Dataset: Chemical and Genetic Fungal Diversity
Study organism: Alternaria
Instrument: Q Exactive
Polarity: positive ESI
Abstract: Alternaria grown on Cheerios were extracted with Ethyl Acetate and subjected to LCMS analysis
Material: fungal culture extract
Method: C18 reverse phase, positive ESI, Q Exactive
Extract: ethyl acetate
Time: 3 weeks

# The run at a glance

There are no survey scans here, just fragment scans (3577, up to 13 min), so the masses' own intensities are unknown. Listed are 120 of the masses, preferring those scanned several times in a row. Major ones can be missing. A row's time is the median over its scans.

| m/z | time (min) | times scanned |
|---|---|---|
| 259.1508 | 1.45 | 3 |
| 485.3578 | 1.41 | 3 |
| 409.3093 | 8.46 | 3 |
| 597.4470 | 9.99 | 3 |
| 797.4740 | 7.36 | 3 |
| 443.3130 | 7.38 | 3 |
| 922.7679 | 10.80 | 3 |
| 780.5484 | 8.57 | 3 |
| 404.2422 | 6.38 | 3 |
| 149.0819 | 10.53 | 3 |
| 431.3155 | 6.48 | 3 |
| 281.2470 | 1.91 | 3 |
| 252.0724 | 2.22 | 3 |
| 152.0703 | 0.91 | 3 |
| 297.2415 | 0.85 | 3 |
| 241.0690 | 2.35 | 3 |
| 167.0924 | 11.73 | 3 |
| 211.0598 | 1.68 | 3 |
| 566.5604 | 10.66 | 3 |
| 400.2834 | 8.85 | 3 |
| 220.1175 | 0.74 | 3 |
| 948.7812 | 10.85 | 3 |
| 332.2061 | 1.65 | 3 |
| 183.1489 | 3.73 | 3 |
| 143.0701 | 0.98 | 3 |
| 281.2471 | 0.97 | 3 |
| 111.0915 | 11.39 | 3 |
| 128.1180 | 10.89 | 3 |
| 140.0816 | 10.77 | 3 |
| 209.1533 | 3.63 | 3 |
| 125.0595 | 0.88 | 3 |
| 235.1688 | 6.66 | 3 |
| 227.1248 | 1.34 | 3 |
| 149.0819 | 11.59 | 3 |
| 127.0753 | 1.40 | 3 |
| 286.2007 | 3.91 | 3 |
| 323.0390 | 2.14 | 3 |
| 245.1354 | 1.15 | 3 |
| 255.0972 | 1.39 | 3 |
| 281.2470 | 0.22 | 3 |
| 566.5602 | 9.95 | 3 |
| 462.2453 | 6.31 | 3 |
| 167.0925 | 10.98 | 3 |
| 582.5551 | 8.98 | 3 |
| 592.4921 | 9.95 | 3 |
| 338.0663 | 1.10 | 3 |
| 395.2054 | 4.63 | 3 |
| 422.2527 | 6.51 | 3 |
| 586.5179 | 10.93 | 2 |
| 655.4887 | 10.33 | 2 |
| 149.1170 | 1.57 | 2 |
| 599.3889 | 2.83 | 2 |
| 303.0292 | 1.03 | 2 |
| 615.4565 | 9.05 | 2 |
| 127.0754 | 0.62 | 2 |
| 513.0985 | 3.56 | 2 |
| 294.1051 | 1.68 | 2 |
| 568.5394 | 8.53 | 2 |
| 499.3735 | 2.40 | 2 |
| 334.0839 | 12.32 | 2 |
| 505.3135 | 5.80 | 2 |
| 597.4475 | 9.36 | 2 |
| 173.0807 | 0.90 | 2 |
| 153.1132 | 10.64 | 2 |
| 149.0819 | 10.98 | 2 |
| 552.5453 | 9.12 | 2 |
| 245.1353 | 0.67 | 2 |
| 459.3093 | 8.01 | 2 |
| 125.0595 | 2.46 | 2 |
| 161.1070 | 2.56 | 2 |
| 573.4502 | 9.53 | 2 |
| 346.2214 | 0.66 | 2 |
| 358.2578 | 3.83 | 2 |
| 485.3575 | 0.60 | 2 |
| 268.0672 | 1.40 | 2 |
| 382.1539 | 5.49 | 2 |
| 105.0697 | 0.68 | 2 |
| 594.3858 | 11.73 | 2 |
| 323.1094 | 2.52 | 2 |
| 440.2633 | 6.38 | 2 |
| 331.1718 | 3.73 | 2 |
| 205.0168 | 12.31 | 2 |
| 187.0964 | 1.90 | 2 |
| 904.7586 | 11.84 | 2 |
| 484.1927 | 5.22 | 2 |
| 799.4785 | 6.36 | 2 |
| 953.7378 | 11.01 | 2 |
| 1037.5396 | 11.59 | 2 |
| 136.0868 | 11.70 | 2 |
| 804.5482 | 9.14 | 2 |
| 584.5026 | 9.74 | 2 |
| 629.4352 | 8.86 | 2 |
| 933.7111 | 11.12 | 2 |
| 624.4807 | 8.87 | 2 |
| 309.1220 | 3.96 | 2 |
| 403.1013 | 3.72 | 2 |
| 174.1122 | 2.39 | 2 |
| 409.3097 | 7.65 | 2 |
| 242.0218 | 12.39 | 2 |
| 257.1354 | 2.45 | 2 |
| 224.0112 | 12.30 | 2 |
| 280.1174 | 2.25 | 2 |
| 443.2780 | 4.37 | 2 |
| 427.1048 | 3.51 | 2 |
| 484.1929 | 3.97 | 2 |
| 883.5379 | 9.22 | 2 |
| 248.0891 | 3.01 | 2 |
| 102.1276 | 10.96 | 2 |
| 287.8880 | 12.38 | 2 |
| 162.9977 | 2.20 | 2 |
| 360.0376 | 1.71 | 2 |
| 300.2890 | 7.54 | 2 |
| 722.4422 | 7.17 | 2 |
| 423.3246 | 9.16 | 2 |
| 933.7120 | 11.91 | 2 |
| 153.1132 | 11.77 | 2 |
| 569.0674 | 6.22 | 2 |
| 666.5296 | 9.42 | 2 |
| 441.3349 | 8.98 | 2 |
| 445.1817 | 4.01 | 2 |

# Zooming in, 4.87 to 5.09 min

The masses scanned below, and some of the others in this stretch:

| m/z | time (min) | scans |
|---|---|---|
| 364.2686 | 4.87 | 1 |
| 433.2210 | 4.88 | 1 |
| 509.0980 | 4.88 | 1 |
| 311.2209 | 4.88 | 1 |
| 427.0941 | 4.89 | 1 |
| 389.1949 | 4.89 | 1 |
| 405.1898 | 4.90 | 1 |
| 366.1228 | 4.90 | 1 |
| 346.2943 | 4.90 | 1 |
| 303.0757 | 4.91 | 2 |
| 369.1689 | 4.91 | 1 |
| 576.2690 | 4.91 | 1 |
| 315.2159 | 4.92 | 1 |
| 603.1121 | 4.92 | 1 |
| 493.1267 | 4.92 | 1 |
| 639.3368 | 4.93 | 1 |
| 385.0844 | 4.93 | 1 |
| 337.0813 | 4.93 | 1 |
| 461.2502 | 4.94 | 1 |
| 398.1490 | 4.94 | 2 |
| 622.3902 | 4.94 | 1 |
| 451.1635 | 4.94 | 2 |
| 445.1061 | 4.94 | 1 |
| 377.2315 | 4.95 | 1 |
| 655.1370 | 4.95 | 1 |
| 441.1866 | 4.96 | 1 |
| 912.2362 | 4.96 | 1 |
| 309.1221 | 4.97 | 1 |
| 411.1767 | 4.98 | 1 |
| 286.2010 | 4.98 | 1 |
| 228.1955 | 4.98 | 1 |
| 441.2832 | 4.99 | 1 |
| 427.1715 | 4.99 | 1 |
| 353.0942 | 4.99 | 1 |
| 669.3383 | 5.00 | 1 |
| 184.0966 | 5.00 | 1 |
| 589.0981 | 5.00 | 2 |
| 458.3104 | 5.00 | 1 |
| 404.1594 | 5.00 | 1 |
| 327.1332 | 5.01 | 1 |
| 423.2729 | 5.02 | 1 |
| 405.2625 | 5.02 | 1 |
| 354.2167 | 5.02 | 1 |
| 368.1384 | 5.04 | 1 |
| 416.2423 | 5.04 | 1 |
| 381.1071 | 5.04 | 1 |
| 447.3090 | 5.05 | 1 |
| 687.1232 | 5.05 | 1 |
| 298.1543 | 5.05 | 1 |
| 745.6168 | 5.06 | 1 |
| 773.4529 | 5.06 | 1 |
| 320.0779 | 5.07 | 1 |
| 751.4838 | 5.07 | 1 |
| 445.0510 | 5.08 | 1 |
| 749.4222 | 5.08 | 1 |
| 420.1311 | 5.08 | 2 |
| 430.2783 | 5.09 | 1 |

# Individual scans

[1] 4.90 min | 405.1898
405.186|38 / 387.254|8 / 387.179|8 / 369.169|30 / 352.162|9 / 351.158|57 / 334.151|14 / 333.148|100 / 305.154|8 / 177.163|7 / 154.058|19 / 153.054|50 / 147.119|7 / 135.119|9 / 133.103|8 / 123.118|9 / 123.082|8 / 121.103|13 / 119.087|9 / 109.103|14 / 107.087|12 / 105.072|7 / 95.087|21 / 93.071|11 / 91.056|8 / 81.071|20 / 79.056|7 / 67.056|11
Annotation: C22H29O7+; most likely C22H28O7 as [M+H]+. No structure assigned.
Annotated peaks: 153.054 = C8H9O3+; 177.163 = C13H21+; 305.154 = C21H21O2+; 333.148 = C22H21O3+; 351.158 = C22H23O4+ (loss of 3 H2O); 369.169 = C22H25O5+ (loss of 2 H2O); 387.179 = C22H27O6+ (loss of H2O); 405.186 = C22H29O7+ (precursor)

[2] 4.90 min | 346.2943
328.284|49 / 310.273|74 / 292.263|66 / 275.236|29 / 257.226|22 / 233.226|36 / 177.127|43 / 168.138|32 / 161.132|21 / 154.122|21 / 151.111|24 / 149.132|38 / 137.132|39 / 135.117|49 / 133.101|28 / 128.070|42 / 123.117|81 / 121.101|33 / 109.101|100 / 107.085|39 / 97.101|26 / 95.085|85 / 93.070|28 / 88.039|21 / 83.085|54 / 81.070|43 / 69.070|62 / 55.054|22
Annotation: Ion formula C19H40NO4+; adduct and structure open.
Annotated peaks: 55.054 = C4H7+; 69.070 = C5H9+; 81.070 = C6H9+; 83.085 = C6H11+; 88.039 = C3H6NO2+; 93.070 = C7H9+; 95.085 = C7H11+; 97.101 = C7H13+; 107.085 = C8H11+; 109.101 = C8H13+; 121.101 = C9H13+; 123.117 = C9H15+; 128.070 = C6H10NO2+; 133.101 = C10H13+; 135.117 = C10H15+; 137.132 = C10H17+; 149.132 = C11H17+; 151.111 = C10H15O+; 154.122 = C9H16NO+; 161.132 = C12H17+; 168.138 = C10H18NO+; 177.127 = C12H17O+; 233.226 = C17H29+; 257.226 = C19H29+; 275.236 = C19H31O+; 292.263 = C19H34NO+ (loss of 3 H2O); 310.273 = C19H36NO2+ (loss of 2 H2O); 328.284 = C19H38NO3+ (loss of H2O)

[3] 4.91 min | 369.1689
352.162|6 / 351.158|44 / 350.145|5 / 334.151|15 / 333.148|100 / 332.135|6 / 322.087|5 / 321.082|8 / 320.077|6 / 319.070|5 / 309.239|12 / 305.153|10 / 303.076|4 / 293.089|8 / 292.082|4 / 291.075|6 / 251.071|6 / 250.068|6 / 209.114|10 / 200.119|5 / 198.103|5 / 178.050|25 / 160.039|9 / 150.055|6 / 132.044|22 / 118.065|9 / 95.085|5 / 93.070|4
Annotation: Comes out with scan 1, and the two masses fit one molecule, C22H28O7, as [M+H]+ there and [M+H-2H2O]+ here. So this ion is probably C22H25O5+.
Annotated peaks: 93.070 = C7H9+; 95.085 = C7H11+; 305.153 = C21H21O2+ (loss of CH2O2 + H2O); 333.148 = C22H21O3+ (loss of 2 H2O); 351.158 = C22H23O4+ (loss of H2O)

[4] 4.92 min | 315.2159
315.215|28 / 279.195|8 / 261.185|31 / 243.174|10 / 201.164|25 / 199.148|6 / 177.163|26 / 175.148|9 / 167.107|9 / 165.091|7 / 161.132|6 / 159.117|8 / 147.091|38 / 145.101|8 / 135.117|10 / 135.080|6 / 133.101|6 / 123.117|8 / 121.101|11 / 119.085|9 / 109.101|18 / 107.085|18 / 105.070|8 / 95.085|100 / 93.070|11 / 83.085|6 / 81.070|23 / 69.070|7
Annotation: C17H31O5+; most likely C17H30O5 as [M+H]+. No structure assigned.
Annotated peaks: 69.070 = C5H9+; 81.070 = C6H9+; 83.085 = C6H11+; 93.070 = C7H9+; 95.085 = C7H11+; 105.070 = C8H9+; 107.085 = C8H11+; 109.101 = C8H13+; 119.085 = C9H11+; 121.101 = C9H13+ (loss of C8H18O5); 123.117 = C9H15+ (loss of C8H16O5); 133.101 = C10H13+; 135.080 = C9H11O+; 135.117 = C10H15+ (loss of C7H16O5); 145.101 = C11H13+; 159.117 = C12H15+; 161.132 = C12H17+; 165.091 = C10H13O2+; 167.107 = C10H15O2+ (loss of C7H16O3); 177.163 = C13H21+ (loss of C4H10O5); 199.148 = C15H19+; 201.164 = C15H21+; 243.174 = C17H23O+; 261.185 = C17H25O2+ (loss of 3 H2O); 279.195 = C17H27O3+ (loss of 2 H2O); 315.215 = C17H31O5+ (precursor)

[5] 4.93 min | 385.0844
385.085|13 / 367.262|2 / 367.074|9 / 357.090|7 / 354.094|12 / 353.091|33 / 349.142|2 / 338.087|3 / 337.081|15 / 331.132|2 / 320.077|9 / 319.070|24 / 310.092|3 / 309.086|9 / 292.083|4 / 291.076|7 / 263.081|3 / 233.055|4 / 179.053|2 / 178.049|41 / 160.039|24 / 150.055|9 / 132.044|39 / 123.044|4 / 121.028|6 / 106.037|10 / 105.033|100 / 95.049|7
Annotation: C19H17N2O5S+; most likely C19H16N2O5S as [M+H]+. No structure assigned.
Annotated peaks: 95.049 = C6H7O+; 105.033 = C7H5O+; 121.028 = C7H5O2+; 123.044 = C7H7O2+; 132.044 = C8H6NO+; 150.055 = C8H8NO2+; 160.039 = C9H6NO2+; 178.049 = C9H8NO3+; 233.055 = C11H9N2O4+ (loss of C8H8OS); 291.076 = C17H11N2O3+ (loss of C2H6O2S); 309.086 = C17H13N2O4+ (loss of C2H4OS); 319.070 = C18H11N2O4+; 337.081 = C18H13N2O5+ (loss of CH4S); 357.090 = C18H17N2O4S+ (loss of CO); 367.074 = C19H15N2O4S+ (loss of H2O); 385.085 = C19H17N2O5S+ (precursor)

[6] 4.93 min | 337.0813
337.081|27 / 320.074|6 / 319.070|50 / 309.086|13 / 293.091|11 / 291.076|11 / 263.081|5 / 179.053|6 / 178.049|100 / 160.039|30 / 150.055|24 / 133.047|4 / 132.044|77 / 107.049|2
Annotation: Ion formula C18H13N2O5+; adduct and structure open.
Annotated peaks: 132.044 = C8H6NO+; 150.055 = C8H8NO2+ (loss of C10H5NO3); 160.039 = C9H6NO2+ (loss of C9H7NO3); 178.049 = C9H8NO3+ (loss of C9H5NO2); 263.081 = C16H11N2O2+ (loss of C2H2O3); 291.076 = C17H11N2O3+ (loss of CH2O2); 293.091 = C17H13N2O3+ (loss of CO2); 309.086 = C17H13N2O4+ (loss of CO); 319.070 = C18H11N2O4+ (loss of H2O); 337.081 = C18H13N2O5+ (precursor)

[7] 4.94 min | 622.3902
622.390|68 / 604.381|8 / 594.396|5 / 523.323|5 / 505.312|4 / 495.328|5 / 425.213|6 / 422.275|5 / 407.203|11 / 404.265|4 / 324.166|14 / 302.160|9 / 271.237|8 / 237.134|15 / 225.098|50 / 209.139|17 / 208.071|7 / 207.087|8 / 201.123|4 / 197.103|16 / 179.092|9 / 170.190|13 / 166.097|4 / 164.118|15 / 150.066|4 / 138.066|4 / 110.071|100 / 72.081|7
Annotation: Ion formula C30H52N7O7+; adduct and structure open. Class: Carboxylic acids and derivatives.
Annotated peaks: 72.081 = C4H10N+; 110.071 = C5H8N3+; 164.118 = C9H14N3+; 170.190 = C11H24N+; 179.092 = C8H11N4O+; 197.103 = C8H13N4O2+; 201.123 = C9H17N2O3+; 207.087 = C9H11N4O2+; 208.071 = C9H10N3O3+; 209.139 = C10H17N4O+; 225.098 = C9H13N4O3+; 237.134 = C11H17N4O2+; 271.237 = C15H31N2O2+; 324.166 = C14H22N5O4+; 407.203 = C18H27N6O5+; 422.275 = C21H36N5O4+; 425.213 = C18H29N6O6+ (loss of C12H23NO); 495.328 = C24H43N6O5+ (loss of C6H9NO2); 523.323 = C25H43N6O6+ (loss of C5H9NO); 594.396 = C29H52N7O6+ (loss of CO); 604.381 = C30H50N7O6+ (loss of H2O); 622.390 = C30H52N7O7+ (precursor)

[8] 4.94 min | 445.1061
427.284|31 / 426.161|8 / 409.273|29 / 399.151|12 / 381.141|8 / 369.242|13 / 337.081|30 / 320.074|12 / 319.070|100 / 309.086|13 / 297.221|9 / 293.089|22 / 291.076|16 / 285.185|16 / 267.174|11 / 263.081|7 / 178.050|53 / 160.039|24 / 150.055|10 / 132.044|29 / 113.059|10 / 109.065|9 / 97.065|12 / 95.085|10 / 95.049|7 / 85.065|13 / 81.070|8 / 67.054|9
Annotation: Low-mass fragments fit 113.059 C6H9O2+, 109.065 C7H9O+, 97.065 C6H9O+, 95.085 C7H11+, 95.049 C6H7O+, 85.065 C5H9O+, 81.070 C6H9+, 67.054 C5H7+. Formula: undetermined. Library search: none.

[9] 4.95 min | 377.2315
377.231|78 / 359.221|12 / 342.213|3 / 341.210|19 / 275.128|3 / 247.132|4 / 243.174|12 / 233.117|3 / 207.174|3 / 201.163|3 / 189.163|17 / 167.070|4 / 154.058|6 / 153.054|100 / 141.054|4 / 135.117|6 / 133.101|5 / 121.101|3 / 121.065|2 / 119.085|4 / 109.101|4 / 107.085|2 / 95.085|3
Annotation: Ion formula C22H33O5+; adduct and structure open.
Annotated peaks: 119.085 = C9H11+; 133.101 = C10H13+; 135.117 = C10H15+; 153.054 = C8H9O3+; 167.070 = C9H11O3+; 189.163 = C14H21+ (loss of C8H12O5); 243.174 = C17H23O+ (loss of C5H10O4); 247.132 = C15H19O3+ (loss of C7H14O2); 341.210 = C22H29O3+ (loss of 2 H2O); 359.221 = C22H31O4+ (loss of H2O); 377.231 = C22H33O5+ (precursor)

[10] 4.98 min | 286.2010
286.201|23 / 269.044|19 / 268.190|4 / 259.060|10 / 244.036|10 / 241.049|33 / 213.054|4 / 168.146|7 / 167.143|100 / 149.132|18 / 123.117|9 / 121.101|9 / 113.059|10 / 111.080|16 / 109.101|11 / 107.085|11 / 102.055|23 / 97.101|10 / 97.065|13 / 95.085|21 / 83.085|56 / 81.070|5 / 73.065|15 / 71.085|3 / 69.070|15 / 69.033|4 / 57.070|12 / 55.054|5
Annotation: Ion formula C15H28NO4+; adduct and structure open.
Annotated peaks: 55.054 = C4H7+; 57.070 = C4H9+; 69.033 = C4H5O+; 69.070 = C5H9+; 73.065 = C4H9O+; 81.070 = C6H9+; 83.085 = C6H11+; 95.085 = C7H11+ (loss of C8H17NO4); 97.065 = C6H9O+ (loss of C9H19NO3); 97.101 = C7H13+ (loss of C8H15NO4); 102.055 = C4H8NO2+ (loss of C11H20O2); 107.085 = C8H11+ (loss of C7H17NO4); 109.101 = C8H13+ (loss of C7H15NO4); 111.080 = C7H11O+ (loss of C8H17NO3); 113.059 = C6H9O2+ (loss of C9H19NO2); 121.101 = C9H13+ (loss of C6H15NO4); 123.117 = C9H15+ (loss of C6H13NO4); 149.132 = C11H17+ (loss of C4H11NO4); 167.143 = C11H19O+ (loss of C4H9NO3); 286.201 = C15H28NO4+ (precursor)

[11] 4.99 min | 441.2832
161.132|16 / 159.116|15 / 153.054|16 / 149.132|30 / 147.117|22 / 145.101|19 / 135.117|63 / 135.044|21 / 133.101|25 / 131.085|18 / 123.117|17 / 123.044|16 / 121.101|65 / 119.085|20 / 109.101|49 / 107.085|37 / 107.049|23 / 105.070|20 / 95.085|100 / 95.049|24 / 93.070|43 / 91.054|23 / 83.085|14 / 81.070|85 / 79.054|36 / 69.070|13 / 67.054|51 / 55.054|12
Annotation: Ion formula C24H41O7+; adduct and structure open. Another ion of the same compound would help confirm this.
Annotated peaks: 55.054 = C4H7+; 67.054 = C5H7+; 69.070 = C5H9+; 79.054 = C6H7+; 81.070 = C6H9+; 83.085 = C6H11+; 91.054 = C7H7+; 93.070 = C7H9+; 95.049 = C6H7O+; 95.085 = C7H11+; 105.070 = C8H9+; 107.049 = C7H7O+; 107.085 = C8H11+; 109.101 = C8H13+; 119.085 = C9H11+; 121.101 = C9H13+; 123.044 = C7H7O2+; 123.117 = C9H15+; 131.085 = C10H11+; 133.101 = C10H13+; 135.044 = C8H7O2+; 135.117 = C10H15+; 145.101 = C11H13+; 147.117 = C11H15+; 149.132 = C11H17+; 153.054 = C8H9O3+; 159.116 = C12H15+; 161.132 = C12H17+

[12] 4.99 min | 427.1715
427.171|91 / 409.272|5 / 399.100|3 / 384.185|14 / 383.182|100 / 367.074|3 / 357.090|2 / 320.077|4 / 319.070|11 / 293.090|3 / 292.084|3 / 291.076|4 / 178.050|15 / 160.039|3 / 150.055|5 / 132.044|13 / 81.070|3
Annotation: Best ion formula, uncertain: C22H28NaO7+.
Annotated peaks: 383.182 = C21H28NaO5+ (loss of CO2); 427.171 = C22H28NaO7+ (precursor)

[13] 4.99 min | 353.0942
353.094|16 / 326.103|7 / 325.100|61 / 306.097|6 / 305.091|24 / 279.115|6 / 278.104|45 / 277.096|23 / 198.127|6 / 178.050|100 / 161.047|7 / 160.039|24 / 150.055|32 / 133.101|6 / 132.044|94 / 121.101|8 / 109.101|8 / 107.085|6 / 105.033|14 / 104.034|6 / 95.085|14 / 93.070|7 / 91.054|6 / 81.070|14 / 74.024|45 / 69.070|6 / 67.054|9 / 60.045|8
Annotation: Neutral losses: CO to 325.100, CH4S to 305.091. Tentative formulas, best first: C19H17N2O3S+ 0.65. Top candidate: [M+H]+ of C19H16N2O3S. Under C19H17N2O3S+: assigned ions: 325.100 C18H17N2O2S+, 305.091 C18H13N2O3+, 277.096 C17H13N2O2+, 178.050 C9H8NO3+, 160.039 C9H6NO2+, 150.055 C8H8NO2+, 132.044 C8H6NO+, 107.085 C8H11+, 105.033 C7H5O+, 104.034 C3H6NO3+, 95.085 C7H11+, 93.070 C7H9+, 91.054 C7H7+, 81.070 C6H9+, 74.024 C2H4NO2+, 69.070 C5H9+, 67.054 C5H7+, 60.045 C2H6NO+. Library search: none.

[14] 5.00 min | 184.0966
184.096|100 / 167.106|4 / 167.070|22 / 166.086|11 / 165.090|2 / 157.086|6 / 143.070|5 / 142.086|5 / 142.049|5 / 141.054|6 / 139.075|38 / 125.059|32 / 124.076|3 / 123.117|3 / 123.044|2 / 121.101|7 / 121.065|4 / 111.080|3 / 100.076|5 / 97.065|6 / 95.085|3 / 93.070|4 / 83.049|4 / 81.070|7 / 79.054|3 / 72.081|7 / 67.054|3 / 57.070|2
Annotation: C9H14NO3+; most likely C9H13NO3 as [M+H]+. No structure assigned.
Annotated peaks: 57.070 = C4H9+ (loss of C5H5NO3); 67.054 = C5H7+ (loss of C4H7NO3); 72.081 = C4H10N+ (loss of C5H4O3); 79.054 = C6H7+ (loss of C3H7NO3); 81.070 = C6H9+ (loss of C3H5NO3); 83.049 = C5H7O+ (loss of C4H7NO2); 93.070 = C7H9+ (loss of C2H5NO3); 95.085 = C7H11+ (loss of C2H3NO3); 97.065 = C6H9O+ (loss of C3H5NO2); 100.076 = C5H10NO+ (loss of C4H4O2); 111.080 = C7H11O+ (loss of C2H3NO2); 121.065 = C8H9O+ (loss of CH5NO2); 123.044 = C7H7O2+ (loss of C2H7NO); 124.076 = C7H10NO+ (loss of C2H4O2); 125.059 = C7H9O2+ (loss of C2H5NO); 139.075 = C8H11O2+ (loss of CH3NO); 141.054 = C7H9O3+ (loss of C2H5N); 142.049 = C6H8NO3+ (loss of C3H6); 142.086 = C7H12NO2+ (loss of C2H2O); 143.070 = C7H11O3+ (loss of C2H3N); 157.086 = C8H13O3+ (loss of HCN); 166.086 = C9H12NO2+ (loss of H2O); 167.070 = C9H11O3+ (loss of NH3); 184.096 = C9H14NO3+ (precursor)
Structure candidates for C9H13NO3 [M+H]+, most likely first: 3-Aipta, CC(=O)C1=C(O)C(C(C)C)NC1=O: 0.20; none of these: 0.80

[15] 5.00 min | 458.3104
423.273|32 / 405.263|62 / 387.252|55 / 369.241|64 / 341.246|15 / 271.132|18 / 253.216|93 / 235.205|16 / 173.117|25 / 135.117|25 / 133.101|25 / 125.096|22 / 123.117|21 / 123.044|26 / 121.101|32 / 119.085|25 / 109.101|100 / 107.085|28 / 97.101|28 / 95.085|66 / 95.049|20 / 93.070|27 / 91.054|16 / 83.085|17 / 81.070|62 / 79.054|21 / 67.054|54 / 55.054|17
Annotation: C24H44NO7+; most likely C24H40O7 as [M+NH4]+. No structure assigned.
Annotated peaks: 55.054 = C4H7+; 67.054 = C5H7+; 79.054 = C6H7+; 81.070 = C6H9+; 83.085 = C6H11+; 91.054 = C7H7+; 93.070 = C7H9+; 95.049 = C6H7O+; 95.085 = C7H11+; 97.101 = C7H13+; 107.085 = C8H11+; 109.101 = C8H13+; 119.085 = C9H11+; 121.101 = C9H13+; 123.044 = C7H7O2+; 123.117 = C9H15+; 125.096 = C8H13O+; 133.101 = C10H13+; 135.117 = C10H15+; 173.117 = C9H17O3+; 235.205 = C16H27O+; 253.216 = C16H29O2+; 341.246 = C23H33O2+; 369.241 = C24H33O3+; 387.252 = C24H35O4+; 405.263 = C24H37O5+ (loss of 2 H2O + NH3); 423.273 = C24H39O6+ (loss of H2O + NH3)

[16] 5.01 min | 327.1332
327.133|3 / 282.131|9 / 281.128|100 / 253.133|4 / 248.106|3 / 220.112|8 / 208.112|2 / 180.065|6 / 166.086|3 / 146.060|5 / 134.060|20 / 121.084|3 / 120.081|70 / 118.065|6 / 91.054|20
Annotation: Tentatively (2-(hydroxyimino)-3-phenylpropanoyl)-phenylalanine, O=C(NC(Cc1ccccc1)C(=O)O)C(Cc1ccccc1)=NO (C18H18N2O4, [M+H]+). Class: Carboxylic acids and derivatives.
Annotated peaks: 91.054 = C7H7+; 118.065 = C8H8N+; 120.081 = C8H10N+; 134.060 = C8H8NO+ (loss of C10H11NO3); 146.060 = C9H8NO+ (loss of C9H11NO3); 180.065 = C9H10NO3+ (loss of C9H9NO); 220.112 = C16H14N+ (loss of C2H5NO4); 281.128 = C17H17N2O2+ (loss of CH2O2); 327.133 = C18H19N2O4+ (precursor)
Structure candidates for C18H18N2O4 [M+H]+, most likely first: (2-(hydroxyimino)-3-phenylpropanoyl)-phenylalanine, O=C(NC(Cc1ccccc1)C(=O)O)C(Cc1ccccc1)=NO: 0.67; none of these: 0.33

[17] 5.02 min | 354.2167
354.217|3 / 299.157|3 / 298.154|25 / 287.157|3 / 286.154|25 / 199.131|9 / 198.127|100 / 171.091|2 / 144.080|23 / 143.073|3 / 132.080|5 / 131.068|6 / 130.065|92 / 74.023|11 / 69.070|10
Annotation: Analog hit: Tryprostatin B | CC(C)=CCc1[nH]c2ccccc2c1CC1NC(=O)C2CCCN2C1=O | [M+H]+ | delta +2.0157 | +H2. Ion C21H28N3O2+, neutral C21H27N3O2. Likely change: two more hydrogens (a reduced form). The scaffold is a hypothesis.
Annotated peaks: 69.070 = C5H9+; 130.065 = C9H8N+; 132.080 = C9H10N+; 171.091 = C11H11N2+ (loss of C10H17NO2); 198.127 = C14H16N+ (loss of C7H12N2O2); 286.154 = C16H20N3O2+ (loss of C5H8); 298.154 = C17H20N3O2+ (loss of C4H8); 354.217 = C21H28N3O2+ (precursor)

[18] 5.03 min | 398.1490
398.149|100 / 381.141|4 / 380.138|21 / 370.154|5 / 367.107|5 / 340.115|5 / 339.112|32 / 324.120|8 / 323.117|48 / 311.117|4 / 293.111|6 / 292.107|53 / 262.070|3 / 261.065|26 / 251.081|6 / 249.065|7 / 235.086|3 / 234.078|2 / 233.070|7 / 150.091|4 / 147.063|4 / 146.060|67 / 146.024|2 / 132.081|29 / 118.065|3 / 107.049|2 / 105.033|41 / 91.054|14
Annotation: Ion formula C24H20N3O3+; adduct and structure open. Class: Pyrimidodiazepines.
Annotated peaks: 91.054 = C7H7+; 105.033 = C7H5O+; 132.081 = C9H10N+; 146.060 = C9H8NO+; 150.091 = C9H12NO+; 233.070 = C15H9N2O+ (loss of C9H11NO2); 235.086 = C15H11N2O+ (loss of C9H9NO2); 249.065 = C15H9N2O2+ (loss of C9H11NO); 251.081 = C15H11N2O2+ (loss of C9H9NO); 261.065 = C16H9N2O2+ (loss of C8H11NO); 292.107 = C17H14N3O2+ (loss of C7H6O); 311.117 = C21H15N2O+ (loss of C3H5NO2); 323.117 = C22H15N2O+ (loss of C2H5NO2); 339.112 = C22H15N2O2+ (loss of C2H5NO); 367.107 = C23H15N2O3+ (loss of CH5N); 370.154 = C23H20N3O2+ (loss of CO); 380.138 = C24H18N3O2+ (loss of H2O); 398.149 = C24H20N3O3+ (precursor)

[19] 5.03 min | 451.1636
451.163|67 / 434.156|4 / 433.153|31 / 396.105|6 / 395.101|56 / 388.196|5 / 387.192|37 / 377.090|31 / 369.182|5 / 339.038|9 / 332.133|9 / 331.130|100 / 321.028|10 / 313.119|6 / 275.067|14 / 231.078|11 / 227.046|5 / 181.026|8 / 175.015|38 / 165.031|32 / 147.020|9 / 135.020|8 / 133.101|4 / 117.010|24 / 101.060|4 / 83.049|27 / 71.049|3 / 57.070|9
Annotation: Best ion formula, uncertain: C19H33O8P2+.
Annotated peaks: 57.070 = C4H9+; 83.049 = C5H7O+; 133.101 = C10H13+; 135.020 = C4H8O3P+; 147.020 = C5H8O3P+; 165.031 = C5H10O4P+; 175.015 = C6H8O4P+; 181.026 = C5H10O5P+; 227.046 = C10H12O4P+; 231.078 = C10H16O4P+; 313.119 = C15H22O5P+ (loss of C4H11O3P); 321.028 = C11H15O7P2+ (loss of C8H18O); 339.038 = C11H17O8P2+ (loss of C8H16); 369.182 = C19H30O5P+ (loss of H3O3P); 377.090 = C15H23O7P2+ (loss of C4H10O); 395.101 = C15H25O8P2+ (loss of C4H8); 433.153 = C19H31O7P2+ (loss of H2O); 451.163 = C19H33O8P2+ (precursor)

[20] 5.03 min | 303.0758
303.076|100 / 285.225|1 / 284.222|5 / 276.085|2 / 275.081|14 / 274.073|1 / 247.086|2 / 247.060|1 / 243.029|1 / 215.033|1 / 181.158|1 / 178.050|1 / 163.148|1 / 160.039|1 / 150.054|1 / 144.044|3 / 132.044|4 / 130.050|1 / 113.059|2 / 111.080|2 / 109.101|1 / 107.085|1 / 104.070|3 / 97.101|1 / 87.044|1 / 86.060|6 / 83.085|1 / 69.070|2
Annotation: Best ion formula, uncertain: C18H11N2O3+.

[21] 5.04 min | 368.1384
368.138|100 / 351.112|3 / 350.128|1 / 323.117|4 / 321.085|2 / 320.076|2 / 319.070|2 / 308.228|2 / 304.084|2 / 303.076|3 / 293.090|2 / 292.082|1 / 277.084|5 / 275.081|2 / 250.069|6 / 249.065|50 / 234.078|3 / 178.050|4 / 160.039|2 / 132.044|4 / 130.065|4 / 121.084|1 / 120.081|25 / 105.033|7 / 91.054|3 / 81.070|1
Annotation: C23H18N3O2+; most likely C23H17N3O2 as [M+H]+. No structure assigned.
Annotated peaks: 91.054 = C7H7+; 105.033 = C7H5O+; 120.081 = C8H10N+; 130.065 = C9H8N+; 132.044 = C8H6NO+; 249.065 = C15H9N2O2+ (loss of C8H9N); 277.084 = C16H11N3O2+•; 323.117 = C22H15N2O+ (loss of CH3NO); 351.112 = C23H15N2O2+ (loss of NH3); 368.138 = C23H18N3O2+ (precursor)
Structure candidates for C23H17N3O2 [M+H]+, most likely first: O=C1NC(Cc2ccccc2)c2nc3ccccc3c(=O)n2-c2ccccc21: 0.33; none of these: 0.67

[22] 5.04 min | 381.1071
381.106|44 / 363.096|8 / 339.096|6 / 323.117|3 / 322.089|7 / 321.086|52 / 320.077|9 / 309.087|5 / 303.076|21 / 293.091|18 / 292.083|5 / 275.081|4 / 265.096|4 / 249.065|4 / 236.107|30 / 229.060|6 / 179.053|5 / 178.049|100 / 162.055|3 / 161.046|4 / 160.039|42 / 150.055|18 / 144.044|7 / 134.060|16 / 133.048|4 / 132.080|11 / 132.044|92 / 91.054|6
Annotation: Ion formula C20H17N2O6+; adduct and structure open.
Annotated peaks: 91.054 = C7H7+; 132.044 = C8H6NO+; 132.080 = C9H10N+; 134.060 = C8H8NO+; 144.044 = C9H6NO+; 150.055 = C8H8NO2+; 160.039 = C9H6NO2+; 178.049 = C9H8NO3+; 229.060 = C12H9N2O3+ (loss of C8H8O3); 236.107 = C16H14NO+ (loss of C4H3NO5); 265.096 = C16H13N2O2+ (loss of C4H4O4); 275.081 = C17H11N2O2+ (loss of C3H6O4); 293.091 = C17H13N2O3+ (loss of C3H4O3); 303.076 = C18H11N2O3+ (loss of C2H6O3); 309.087 = C17H13N2O4+ (loss of C3H4O2); 321.086 = C18H13N2O4+ (loss of C2H4O2); 339.096 = C18H15N2O5+ (loss of C2H2O); 363.096 = C20H15N2O5+ (loss of H2O); 381.106 = C20H17N2O6+ (precursor)

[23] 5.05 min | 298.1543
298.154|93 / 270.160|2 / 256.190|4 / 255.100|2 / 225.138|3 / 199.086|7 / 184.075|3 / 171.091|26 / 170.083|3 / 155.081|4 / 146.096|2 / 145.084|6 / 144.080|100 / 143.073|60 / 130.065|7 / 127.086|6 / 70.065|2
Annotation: Ion formula C17H20N3O2+; adduct and structure open. Class: Indoles and derivatives.
Annotated peaks: 127.086 = C6H11N2O+ (loss of C11H9NO); 130.065 = C9H8N+ (loss of C8H12N2O2); 143.073 = C10H9N+•; 144.080 = C10H10N+ (loss of C7H10N2O2); 171.091 = C11H11N2+ (loss of C6H9NO2); 199.086 = C12H11N2O+ (loss of C5H9NO); 298.154 = C17H20N3O2+ (precursor)

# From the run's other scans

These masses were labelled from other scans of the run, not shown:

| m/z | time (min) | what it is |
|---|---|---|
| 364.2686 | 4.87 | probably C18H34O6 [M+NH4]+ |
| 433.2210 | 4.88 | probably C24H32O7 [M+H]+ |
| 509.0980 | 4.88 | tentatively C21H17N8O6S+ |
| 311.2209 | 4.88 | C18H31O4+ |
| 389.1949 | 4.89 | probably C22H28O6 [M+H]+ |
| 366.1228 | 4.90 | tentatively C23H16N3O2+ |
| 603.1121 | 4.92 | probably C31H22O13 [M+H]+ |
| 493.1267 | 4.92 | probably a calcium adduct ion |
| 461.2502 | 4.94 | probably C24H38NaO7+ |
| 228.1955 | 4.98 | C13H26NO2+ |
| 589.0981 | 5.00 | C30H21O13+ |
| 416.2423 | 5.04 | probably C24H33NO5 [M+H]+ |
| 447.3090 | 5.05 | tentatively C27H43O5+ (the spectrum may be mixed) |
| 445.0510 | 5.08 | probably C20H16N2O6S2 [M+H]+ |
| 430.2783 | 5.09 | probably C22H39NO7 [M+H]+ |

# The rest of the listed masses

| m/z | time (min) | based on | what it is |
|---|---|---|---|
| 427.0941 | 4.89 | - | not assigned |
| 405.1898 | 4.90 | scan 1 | probably C22H28O7 [M+H]+ |
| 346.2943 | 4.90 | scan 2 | C19H40NO4+ |
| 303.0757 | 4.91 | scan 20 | tentatively C18H11N2O3+ |
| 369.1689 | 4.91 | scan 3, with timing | probably [M+H-2H2O]+ of the molecule that gives 405.1898 (C22H28O7) |
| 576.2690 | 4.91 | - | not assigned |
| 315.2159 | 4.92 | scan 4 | probably C17H30O5 [M+H]+ |
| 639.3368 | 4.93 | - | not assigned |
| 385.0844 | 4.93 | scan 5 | probably C19H16N2O5S [M+H]+ |
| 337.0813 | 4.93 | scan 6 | C18H13N2O5+ |
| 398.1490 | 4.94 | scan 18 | C24H20N3O3+ |
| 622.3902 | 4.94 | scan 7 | C30H52N7O7+ |
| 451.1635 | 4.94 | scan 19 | tentatively C19H33O8P2+ |
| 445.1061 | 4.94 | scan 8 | not assigned |
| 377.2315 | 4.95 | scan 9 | C22H33O5+ |
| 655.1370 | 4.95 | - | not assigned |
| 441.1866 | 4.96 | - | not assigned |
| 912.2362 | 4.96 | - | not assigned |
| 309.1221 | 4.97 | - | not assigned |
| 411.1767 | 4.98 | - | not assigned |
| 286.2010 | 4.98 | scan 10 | C15H28NO4+ |
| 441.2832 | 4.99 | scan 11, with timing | probably [M+H]+ of the molecule that gives 458.3104 (C24H40O7) |
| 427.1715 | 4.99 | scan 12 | tentatively C22H28NaO7+ |
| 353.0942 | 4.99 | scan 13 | not assigned |
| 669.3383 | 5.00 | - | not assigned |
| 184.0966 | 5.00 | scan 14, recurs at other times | probably C9H13NO3 [M+H]+ (perhaps background, or a peak's tail) |
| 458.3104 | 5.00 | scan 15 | probably C24H40O7 [M+NH4]+ |
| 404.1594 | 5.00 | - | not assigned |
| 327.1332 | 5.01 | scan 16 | tentatively (2-(hydroxyimino)-3-phenylpropanoyl)-phenylalanine, C18H18N2O4 [M+H]+ |
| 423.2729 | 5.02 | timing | probably [M+H-H2O]+ of the molecule that gives 458.3104 (C24H40O7) |
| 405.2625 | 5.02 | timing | probably [M+H-2H2O]+ of the molecule that gives 458.3104 (C24H40O7) |
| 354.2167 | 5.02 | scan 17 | probably C21H27N3O2 [M+H]+ |
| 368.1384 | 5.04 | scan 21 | probably C23H17N3O2 [M+H]+ |
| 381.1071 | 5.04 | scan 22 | C20H17N2O6+ |
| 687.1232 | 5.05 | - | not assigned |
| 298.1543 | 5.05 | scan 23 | C17H20N3O2+ |
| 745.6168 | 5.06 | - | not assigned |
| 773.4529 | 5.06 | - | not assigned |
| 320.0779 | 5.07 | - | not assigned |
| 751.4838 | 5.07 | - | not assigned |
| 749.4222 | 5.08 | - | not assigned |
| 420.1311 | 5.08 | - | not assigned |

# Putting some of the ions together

- At 4.90 min, 2 masses probably come from one molecule, C22H28O7: 405.1898 [M+H]+ and 369.1689 [M+H-2H2O]+.
- At 5.00 min, 4 masses probably come from one molecule, C24H40O7: 458.3104 [M+NH4]+, 441.2832 [M+H]+, 423.2729 [M+H-H2O]+ and 405.2625 [M+H-2H2O]+.